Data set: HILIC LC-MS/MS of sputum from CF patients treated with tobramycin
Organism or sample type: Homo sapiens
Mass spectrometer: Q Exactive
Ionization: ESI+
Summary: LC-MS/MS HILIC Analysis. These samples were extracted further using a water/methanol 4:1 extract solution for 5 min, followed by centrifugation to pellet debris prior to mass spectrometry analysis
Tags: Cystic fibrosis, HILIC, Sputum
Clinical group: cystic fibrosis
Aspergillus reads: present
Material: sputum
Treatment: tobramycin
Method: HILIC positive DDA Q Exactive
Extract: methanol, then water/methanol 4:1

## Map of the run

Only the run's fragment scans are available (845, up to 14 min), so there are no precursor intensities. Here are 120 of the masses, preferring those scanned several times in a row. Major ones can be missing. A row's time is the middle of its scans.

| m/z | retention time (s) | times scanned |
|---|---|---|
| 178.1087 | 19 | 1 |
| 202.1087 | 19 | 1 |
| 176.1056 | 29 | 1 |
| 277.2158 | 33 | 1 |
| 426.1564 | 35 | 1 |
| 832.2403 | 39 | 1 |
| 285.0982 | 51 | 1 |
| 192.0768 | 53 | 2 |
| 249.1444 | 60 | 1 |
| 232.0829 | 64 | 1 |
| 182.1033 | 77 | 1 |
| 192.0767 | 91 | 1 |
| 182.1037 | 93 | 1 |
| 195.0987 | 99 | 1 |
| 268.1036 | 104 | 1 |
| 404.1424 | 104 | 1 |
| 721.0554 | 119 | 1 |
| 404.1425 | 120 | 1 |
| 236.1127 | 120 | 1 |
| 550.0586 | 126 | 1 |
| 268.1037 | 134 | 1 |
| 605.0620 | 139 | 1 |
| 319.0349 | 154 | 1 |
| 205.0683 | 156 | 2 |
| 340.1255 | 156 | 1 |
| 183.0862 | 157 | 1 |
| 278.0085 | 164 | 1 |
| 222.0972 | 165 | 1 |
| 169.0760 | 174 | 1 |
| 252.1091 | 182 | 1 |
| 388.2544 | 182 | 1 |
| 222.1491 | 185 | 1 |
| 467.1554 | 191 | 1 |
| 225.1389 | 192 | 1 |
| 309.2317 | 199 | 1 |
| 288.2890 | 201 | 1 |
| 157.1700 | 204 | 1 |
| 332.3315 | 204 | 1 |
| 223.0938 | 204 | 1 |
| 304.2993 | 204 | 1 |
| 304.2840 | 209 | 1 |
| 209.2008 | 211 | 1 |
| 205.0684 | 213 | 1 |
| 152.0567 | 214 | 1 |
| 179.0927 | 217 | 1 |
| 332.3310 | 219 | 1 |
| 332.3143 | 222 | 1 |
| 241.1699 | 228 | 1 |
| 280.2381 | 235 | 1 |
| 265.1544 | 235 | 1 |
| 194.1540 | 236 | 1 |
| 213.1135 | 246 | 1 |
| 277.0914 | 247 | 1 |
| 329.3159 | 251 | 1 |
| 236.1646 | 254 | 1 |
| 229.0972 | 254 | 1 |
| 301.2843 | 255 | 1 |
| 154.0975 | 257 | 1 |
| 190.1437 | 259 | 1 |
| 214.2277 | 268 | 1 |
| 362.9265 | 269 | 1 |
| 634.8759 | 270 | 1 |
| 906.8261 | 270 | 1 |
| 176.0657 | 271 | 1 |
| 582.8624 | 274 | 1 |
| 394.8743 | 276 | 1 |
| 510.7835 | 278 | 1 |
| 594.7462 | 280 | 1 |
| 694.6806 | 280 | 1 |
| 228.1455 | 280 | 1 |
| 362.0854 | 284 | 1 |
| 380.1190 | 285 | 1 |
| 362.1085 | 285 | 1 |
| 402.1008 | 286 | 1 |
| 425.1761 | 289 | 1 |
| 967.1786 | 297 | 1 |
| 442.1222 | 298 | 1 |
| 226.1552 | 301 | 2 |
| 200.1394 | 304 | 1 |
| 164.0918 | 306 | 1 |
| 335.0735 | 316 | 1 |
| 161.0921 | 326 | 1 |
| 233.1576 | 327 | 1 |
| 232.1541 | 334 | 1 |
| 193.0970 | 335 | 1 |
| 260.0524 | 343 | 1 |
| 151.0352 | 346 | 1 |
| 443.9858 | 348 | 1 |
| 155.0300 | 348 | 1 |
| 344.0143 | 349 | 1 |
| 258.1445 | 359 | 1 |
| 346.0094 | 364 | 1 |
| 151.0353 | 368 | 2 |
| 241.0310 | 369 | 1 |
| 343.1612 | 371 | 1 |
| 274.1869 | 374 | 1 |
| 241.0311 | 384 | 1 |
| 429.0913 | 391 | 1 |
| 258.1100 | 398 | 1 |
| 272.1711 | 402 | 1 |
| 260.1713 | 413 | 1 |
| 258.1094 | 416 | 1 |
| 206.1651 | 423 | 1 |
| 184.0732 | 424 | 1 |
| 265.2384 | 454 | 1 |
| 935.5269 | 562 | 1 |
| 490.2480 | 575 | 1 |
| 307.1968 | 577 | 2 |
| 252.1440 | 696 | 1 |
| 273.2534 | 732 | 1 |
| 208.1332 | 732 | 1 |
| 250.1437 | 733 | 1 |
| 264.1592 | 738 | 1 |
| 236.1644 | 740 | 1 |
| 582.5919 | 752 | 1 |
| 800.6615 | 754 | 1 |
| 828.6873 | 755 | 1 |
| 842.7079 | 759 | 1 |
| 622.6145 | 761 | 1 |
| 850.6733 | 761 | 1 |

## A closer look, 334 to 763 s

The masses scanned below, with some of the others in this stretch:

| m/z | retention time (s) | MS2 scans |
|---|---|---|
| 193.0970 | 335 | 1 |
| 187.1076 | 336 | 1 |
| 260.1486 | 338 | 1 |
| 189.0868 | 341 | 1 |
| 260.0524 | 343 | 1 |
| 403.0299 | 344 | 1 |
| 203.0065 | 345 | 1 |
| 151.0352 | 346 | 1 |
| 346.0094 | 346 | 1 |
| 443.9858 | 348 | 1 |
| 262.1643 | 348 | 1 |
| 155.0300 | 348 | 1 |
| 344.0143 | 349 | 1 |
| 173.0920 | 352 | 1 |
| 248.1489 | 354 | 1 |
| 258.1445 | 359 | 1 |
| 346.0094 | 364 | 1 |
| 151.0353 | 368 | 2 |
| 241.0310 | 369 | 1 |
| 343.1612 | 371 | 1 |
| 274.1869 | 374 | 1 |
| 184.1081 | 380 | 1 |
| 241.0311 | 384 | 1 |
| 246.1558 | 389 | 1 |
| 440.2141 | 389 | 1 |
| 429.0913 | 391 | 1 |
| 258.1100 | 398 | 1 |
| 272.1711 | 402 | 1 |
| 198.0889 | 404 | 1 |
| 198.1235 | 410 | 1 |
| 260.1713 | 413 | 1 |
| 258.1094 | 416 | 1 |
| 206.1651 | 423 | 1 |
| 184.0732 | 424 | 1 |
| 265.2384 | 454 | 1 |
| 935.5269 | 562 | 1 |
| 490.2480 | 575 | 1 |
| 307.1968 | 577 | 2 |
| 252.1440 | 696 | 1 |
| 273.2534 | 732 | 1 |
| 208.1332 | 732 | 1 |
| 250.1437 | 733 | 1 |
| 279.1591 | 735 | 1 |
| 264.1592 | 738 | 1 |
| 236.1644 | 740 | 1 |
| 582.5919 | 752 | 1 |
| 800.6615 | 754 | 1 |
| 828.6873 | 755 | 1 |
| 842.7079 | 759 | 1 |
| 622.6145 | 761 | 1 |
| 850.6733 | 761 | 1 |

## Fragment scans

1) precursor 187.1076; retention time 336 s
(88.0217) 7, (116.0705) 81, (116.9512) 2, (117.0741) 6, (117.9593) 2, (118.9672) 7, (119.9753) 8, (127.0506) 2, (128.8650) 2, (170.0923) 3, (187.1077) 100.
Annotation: [M+H]+ of C8H14N2O3; a weak lead is Alanyl-proline, CC(N)C(=O)N1CCCC1C(=O)O or something close to it. (p = 0.55).
Assigned peaks: 187.1077 C8H15N2O3+ (precursor); 116.0705 C5H10NO2+ (C3H5NO lost)

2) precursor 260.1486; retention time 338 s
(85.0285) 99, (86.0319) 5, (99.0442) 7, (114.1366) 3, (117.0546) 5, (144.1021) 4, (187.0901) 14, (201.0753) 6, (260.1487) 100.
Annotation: Lipid: CAR 5:1;O (C12H21NO5, [M+H]+). Only the carbons, unsaturation and extra oxygens of the chain are known.
Assigned peaks: 260.1487 C12H22NO5+ (precursor); 201.0753 C9H13O5+ (C3H9N lost); 144.1021 C7H14NO2+; 117.0546 C5H9O3+; 99.0442 C5H7O2+; 85.0285 C4H5O2+

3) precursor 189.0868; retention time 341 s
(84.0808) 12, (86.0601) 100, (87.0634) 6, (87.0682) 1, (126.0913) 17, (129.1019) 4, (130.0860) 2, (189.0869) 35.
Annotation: C7H13N2O4+; most likely C7H12N2O4 as [M+H]+. No structure assigned. (p = 0.97). Class: Carboxylic acids and derivatives.
Structure candidates for C7H12N2O4 [M+H]+, most likely first: O=C(O)CNC(=O)C1CC(O)CN1: 45%; other: 55%
Assigned peaks: 189.0869 C7H13N2O4+ (precursor); 86.0601 C4H8NO+; 84.0808 C5H10N+

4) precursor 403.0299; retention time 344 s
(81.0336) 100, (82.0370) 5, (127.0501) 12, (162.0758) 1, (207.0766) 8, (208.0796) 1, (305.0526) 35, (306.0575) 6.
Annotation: Tentatively TDP, Cc1cn(C2CC(O)C(COP(=O)(O)OP(=O)(O)O)O2)c(=O)[nH]c1=O (C10H16N2O11P2, [M+H]+). (p = 0.67). Class: Pyrimidine nucleotides.
Structure candidates for C10H16N2O11P2 [M+H]+, most likely first: TDP, Cc1cn(C2CC(O)C(COP(=O)(O)OP(=O)(O)O)O2)c(=O)[nH]c1=O: 67%; Thymidine-3',5'-diphosphate, Cc1cn(C2CC(OP(=O)(O)O)C(COP(=O)(O)O)O2)c(=O)[nH]c1=O: 15%; NOC1=NC(=O)C(C2CC(O)C(COP(=O)(O)OP(=O)(O)O)O2)C=C1: 5%; Cc1cn(C2CC(O)C(C(OP(=O)(O)O)P(=O)(O)O)O2)c(=O)[nH]c1=O: 4%; other: 9%
Assigned peaks: 305.0526 C10H14N2O7P+ (H3PO4 lost); 207.0766 C10H11N2O3+; 127.0501 C5H7N2O2+; 81.0336 C5H5O+

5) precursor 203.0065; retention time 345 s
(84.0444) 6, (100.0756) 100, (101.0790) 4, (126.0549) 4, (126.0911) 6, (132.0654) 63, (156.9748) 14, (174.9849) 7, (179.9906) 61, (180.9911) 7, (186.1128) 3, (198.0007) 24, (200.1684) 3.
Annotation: No confident formula. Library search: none.

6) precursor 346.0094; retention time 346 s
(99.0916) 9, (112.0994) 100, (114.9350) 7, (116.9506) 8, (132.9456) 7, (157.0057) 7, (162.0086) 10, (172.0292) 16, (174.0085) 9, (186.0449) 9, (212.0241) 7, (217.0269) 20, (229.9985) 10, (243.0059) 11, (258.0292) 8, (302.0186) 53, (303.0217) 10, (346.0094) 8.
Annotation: Precursor loses CO2 to 302.0186. By mass alone: 99.0916 C5H11N2+. No confident formula. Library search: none.

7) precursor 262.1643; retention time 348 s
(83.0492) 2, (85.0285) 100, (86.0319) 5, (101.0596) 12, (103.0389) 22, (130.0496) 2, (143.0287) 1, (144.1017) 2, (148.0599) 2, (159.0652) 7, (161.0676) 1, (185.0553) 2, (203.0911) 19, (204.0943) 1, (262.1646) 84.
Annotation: Level 3: CAR 5:0;O | C12H23NO5 | [M+H]+.
Assigned peaks: 262.1646 C12H24NO5+ (precursor); 203.0911 C9H15O5+ (C3H9N lost); 159.0652 C7H11O4+; 103.0389 C4H7O3+; 101.0596 C5H9O2+; 85.0285 C4H5O2+

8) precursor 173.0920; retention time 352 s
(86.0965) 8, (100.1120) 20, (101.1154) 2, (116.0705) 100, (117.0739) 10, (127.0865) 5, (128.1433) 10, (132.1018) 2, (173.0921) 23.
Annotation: Glycyl-L-proline, NCC(=O)N1CCCC1C(=O)O or a close isomer (C7H12N2O3, [M+H]+). (p = 0.92).
Assigned peaks: 173.0921 C7H13N2O3+ (precursor); 127.0865 C6H11N2O+ (CH2O2 lost); 116.0705 C5H10NO2+ (C2H3NO lost); 86.0965 C5H12N+ (C2HNO3 lost)

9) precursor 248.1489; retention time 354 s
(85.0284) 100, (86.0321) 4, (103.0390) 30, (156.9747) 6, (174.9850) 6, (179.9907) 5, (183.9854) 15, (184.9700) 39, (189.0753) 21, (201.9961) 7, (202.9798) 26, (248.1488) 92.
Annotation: Ion formula C11H22NO5+; adduct and structure open. (p = 0.96).
Assigned peaks: 248.1488 C11H22NO5+ (precursor); 189.0753 C8H13O5+ (C3H9N lost); 103.0390 C4H7O3+; 85.0284 C4H5O2+

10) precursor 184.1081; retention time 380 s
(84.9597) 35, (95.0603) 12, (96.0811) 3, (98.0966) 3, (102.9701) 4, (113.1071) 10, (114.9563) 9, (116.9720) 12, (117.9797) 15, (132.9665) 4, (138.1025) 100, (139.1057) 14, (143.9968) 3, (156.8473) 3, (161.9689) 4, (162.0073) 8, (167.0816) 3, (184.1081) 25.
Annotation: C8H14N3O2+; most likely C8H13N3O2 as [M+H]+. No structure assigned. (p = 0.99). Class: Carboxylic acids and derivatives.
Structure candidates for C8H13N3O2 [M+H]+, most likely first: 2-[2-(1H-imidazol-5-yl)ethylamino]propanoic acid, CC(NCCc1cnc[nH]1)C(=O)O: 25%; 2-(dimethylamino)-3-(1H-imidazol-5-yl)propanoic acid, CN(C)C(Cc1cnc[nH]1)C(=O)O: 7%; other: 68%
Assigned peaks: 184.1081 C8H14N3O2+ (precursor); 138.1025 C7H12N3+ (CH2O2 lost); 113.1071 C6H13N2+ (C2HNO2 lost); 95.0603 C5H7N2+ (C3H7NO2 lost)

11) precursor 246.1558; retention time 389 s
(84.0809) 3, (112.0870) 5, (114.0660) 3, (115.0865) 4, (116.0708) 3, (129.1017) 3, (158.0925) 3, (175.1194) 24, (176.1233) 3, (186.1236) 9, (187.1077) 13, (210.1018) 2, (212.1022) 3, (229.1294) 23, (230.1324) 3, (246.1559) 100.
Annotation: C9H20N5O3+; most likely C9H19N5O3 as [M+H]+. No structure assigned. (p = 0.93). Class: Carboxylic acids and derivatives.
Structure candidates for C9H19N5O3 [M+H]+, most likely first: alanylarginine, CC(N)C(=O)NC(CCCN=C(N)N)C(=O)O: 40%; Arginylalanine, CC(NC(=O)C(N)CCCNC(=N)N)C(=O)O: 3%; other: 57%
Assigned peaks: 246.1559 C9H20N5O3+ (precursor); 229.1294 C9H17N4O3+ (NH3 lost); 187.1077 C8H15N2O3+ (CH5N3 lost); 186.1236 C8H16N3O2+ (CH4N2O lost); 175.1194 C6H15N4O2+ (C3H5NO lost); 158.0925 C6H12N3O2+ (C3H8N2O lost); 129.1017 C6H13N2O+; 116.0708 C5H10NO2+; 115.0865 C5H11N2O+; 114.0660 C4H8N3O+; 112.0870 C5H10N3+; 84.0809 C5H10N+

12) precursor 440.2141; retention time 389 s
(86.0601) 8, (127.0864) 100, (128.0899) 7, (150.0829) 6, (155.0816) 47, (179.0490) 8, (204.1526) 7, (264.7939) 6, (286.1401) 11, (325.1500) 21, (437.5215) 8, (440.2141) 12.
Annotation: [M+H]+ of C19H29N5O7; a weak lead is NCC(=O)N1CCCC1C(=O)N1CC(O)CC1C(=O)NCC(=O)N1CCCC1C(=O)O or something close to it. (p = 0.68).
Assigned peaks: 440.2141 C19H30N5O7+ (precursor); 325.1500 C14H21N4O5+; 286.1401 C12H20N3O5+; 179.0490 C13H7O+; 155.0816 C7H11N2O2+; 127.0864 C6H11N2O+; 86.0601 C4H8NO+

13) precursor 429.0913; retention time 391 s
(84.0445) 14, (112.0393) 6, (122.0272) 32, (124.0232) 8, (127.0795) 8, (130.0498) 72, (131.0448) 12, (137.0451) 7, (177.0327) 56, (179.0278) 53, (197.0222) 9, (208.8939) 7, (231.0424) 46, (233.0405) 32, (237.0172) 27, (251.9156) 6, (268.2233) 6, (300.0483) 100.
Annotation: Precursor loses C5H7NO3 to 300.0483. By mass alone: 130.0498 C5H8NO3+, 112.0393 C5H6NO2+, 84.0445 C4H6NO+. No confident formula. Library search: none.

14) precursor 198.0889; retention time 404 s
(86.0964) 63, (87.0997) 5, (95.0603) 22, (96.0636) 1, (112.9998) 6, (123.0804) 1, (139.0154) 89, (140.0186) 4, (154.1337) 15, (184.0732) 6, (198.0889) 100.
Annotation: Ion formula C6H17NO4P+; adduct and structure open. (p = 0.91).
Structure candidates for C6H16NO4P [M+H]+, most likely first: 2-[hydroxy(methoxy)phosphoryl]oxyethyl-trimethylazanium, COP(=O)([O-])OCC[N+](C)(C)C: 17%; other: 83%
Assigned peaks: 198.0889 C6H17NO4P+ (precursor); 184.0732 C5H15NO4P+ (CH2 lost); 139.0154 C3H8O4P+ (C3H9N lost); 112.9998 CH6O4P+ (C5H11N lost); 86.0964 C5H12N+

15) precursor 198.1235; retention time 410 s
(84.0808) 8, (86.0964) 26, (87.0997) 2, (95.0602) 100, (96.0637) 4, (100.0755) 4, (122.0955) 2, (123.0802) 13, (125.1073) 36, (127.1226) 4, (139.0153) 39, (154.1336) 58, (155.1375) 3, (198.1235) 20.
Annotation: Ion formula C9H16N3O2+; adduct and structure open. (p = 0.96).
Structure candidates for C9H15N3O2 [M+H]+, most likely first: Hercynine, C[N+](C)(C)C(Cc1cnc[nH]1)C(=O)[O-]: 38%; other: 62%
Assigned peaks: 198.1235 C9H16N3O2+ (precursor); 154.1336 C8H16N3+ (CO2 lost); 125.1073 C7H13N2+ (C2H3NO2 lost); 123.0802 C8H11O+ (CH5N3O lost); 100.0755 C5H10NO+ (C4H6N2O lost); 95.0602 C5H7N2+; 86.0964 C5H12N+; 84.0808 C5H10N+

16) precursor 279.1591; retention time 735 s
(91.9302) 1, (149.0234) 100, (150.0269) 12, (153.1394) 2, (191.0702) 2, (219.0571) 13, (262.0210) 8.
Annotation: C16H23O4+; most likely C16H22O4 as [M+H]+. No structure assigned. (p = 0.95).
Assigned peaks: 149.0234 C8H5O3+

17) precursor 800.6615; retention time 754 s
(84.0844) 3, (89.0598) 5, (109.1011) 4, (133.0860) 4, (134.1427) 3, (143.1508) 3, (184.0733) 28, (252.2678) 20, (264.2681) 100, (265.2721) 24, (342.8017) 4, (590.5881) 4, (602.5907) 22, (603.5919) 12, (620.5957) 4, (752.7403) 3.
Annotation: C46H90NO9+; most likely C46H89NO9 as [M+H]+. No structure assigned. (p = 0.97).
Assigned peaks: 620.5957 C40H78NO3+; 264.2681 C18H34N+; 252.2678 C17H34N+

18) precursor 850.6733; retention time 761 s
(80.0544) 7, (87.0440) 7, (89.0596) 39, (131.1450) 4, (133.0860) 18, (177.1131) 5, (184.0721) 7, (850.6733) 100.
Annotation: Probably HexCer 42:1;O3, C48H93NO9, as [M+Na]+. Another ion of the same compound would help confirm this. (p = 0.83).
Assigned peaks: 850.6733 C48H93NNaO9+ (precursor); 87.0440 C4H7O2+

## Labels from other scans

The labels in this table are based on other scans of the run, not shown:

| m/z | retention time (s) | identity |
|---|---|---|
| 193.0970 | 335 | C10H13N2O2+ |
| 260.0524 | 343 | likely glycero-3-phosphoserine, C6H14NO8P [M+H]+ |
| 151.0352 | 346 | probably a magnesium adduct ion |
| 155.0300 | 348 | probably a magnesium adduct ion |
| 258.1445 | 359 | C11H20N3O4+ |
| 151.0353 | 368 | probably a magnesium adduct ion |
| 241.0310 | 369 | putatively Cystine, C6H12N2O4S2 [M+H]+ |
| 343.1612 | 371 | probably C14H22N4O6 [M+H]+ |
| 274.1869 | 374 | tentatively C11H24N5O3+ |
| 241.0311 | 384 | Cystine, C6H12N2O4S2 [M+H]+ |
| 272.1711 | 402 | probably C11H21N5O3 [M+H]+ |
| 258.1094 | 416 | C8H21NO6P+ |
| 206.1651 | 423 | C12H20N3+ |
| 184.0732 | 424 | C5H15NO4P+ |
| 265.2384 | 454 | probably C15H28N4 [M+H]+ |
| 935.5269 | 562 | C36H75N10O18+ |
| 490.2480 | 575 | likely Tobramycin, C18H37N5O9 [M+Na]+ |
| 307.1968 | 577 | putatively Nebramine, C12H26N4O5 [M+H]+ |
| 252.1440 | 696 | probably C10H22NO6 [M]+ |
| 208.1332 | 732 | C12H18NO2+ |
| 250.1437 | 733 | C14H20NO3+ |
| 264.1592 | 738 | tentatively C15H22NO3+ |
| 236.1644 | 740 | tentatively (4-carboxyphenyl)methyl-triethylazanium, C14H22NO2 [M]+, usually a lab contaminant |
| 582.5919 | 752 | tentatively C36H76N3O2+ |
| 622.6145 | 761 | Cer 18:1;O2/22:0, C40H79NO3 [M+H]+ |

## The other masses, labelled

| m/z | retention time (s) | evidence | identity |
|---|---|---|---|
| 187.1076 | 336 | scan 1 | tentatively Alanyl-proline or an isomer, C8H14N2O3 [M+H]+ |
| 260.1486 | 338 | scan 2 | CAR 5:1;O, C12H21NO5 [M+H]+ |
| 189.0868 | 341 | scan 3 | probably C7H12N2O4 [M+H]+ |
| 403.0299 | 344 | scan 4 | tentatively TDP, C10H16N2O11P2 [M+H]+ |
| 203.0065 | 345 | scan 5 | unassigned |
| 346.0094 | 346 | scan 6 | unassigned |
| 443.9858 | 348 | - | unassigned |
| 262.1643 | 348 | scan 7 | CAR 5:0;O, C12H23NO5 [M+H]+ |
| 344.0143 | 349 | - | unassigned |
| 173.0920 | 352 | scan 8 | Glycyl-L-proline or an isomer, C7H12N2O3 [M+H]+ |
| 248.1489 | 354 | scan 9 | C11H22NO5+ |
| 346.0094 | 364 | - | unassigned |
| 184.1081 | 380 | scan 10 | probably C8H13N3O2 [M+H]+ |
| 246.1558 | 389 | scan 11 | probably C9H19N5O3 [M+H]+ |
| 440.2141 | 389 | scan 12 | tentatively NCC(=O)N1CCCC1C(=O)N1CC(O)CC1C(=O)NCC(=O)N1CCCC1C(=O)O or an isomer, C19H29N5O7 [M+H]+ |
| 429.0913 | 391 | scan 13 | unassigned |
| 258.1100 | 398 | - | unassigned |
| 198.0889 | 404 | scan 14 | C6H17NO4P+ |
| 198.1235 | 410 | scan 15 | C9H16N3O2+ |
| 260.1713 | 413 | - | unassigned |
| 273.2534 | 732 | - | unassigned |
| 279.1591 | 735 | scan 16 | probably C16H22O4 [M+H]+ |
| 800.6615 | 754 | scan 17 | probably C46H89NO9 [M+H]+ |
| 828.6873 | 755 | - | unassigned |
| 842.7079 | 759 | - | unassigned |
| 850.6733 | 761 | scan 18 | likely HexCer 42:1;O3, C48H93NO9 [M+Na]+ |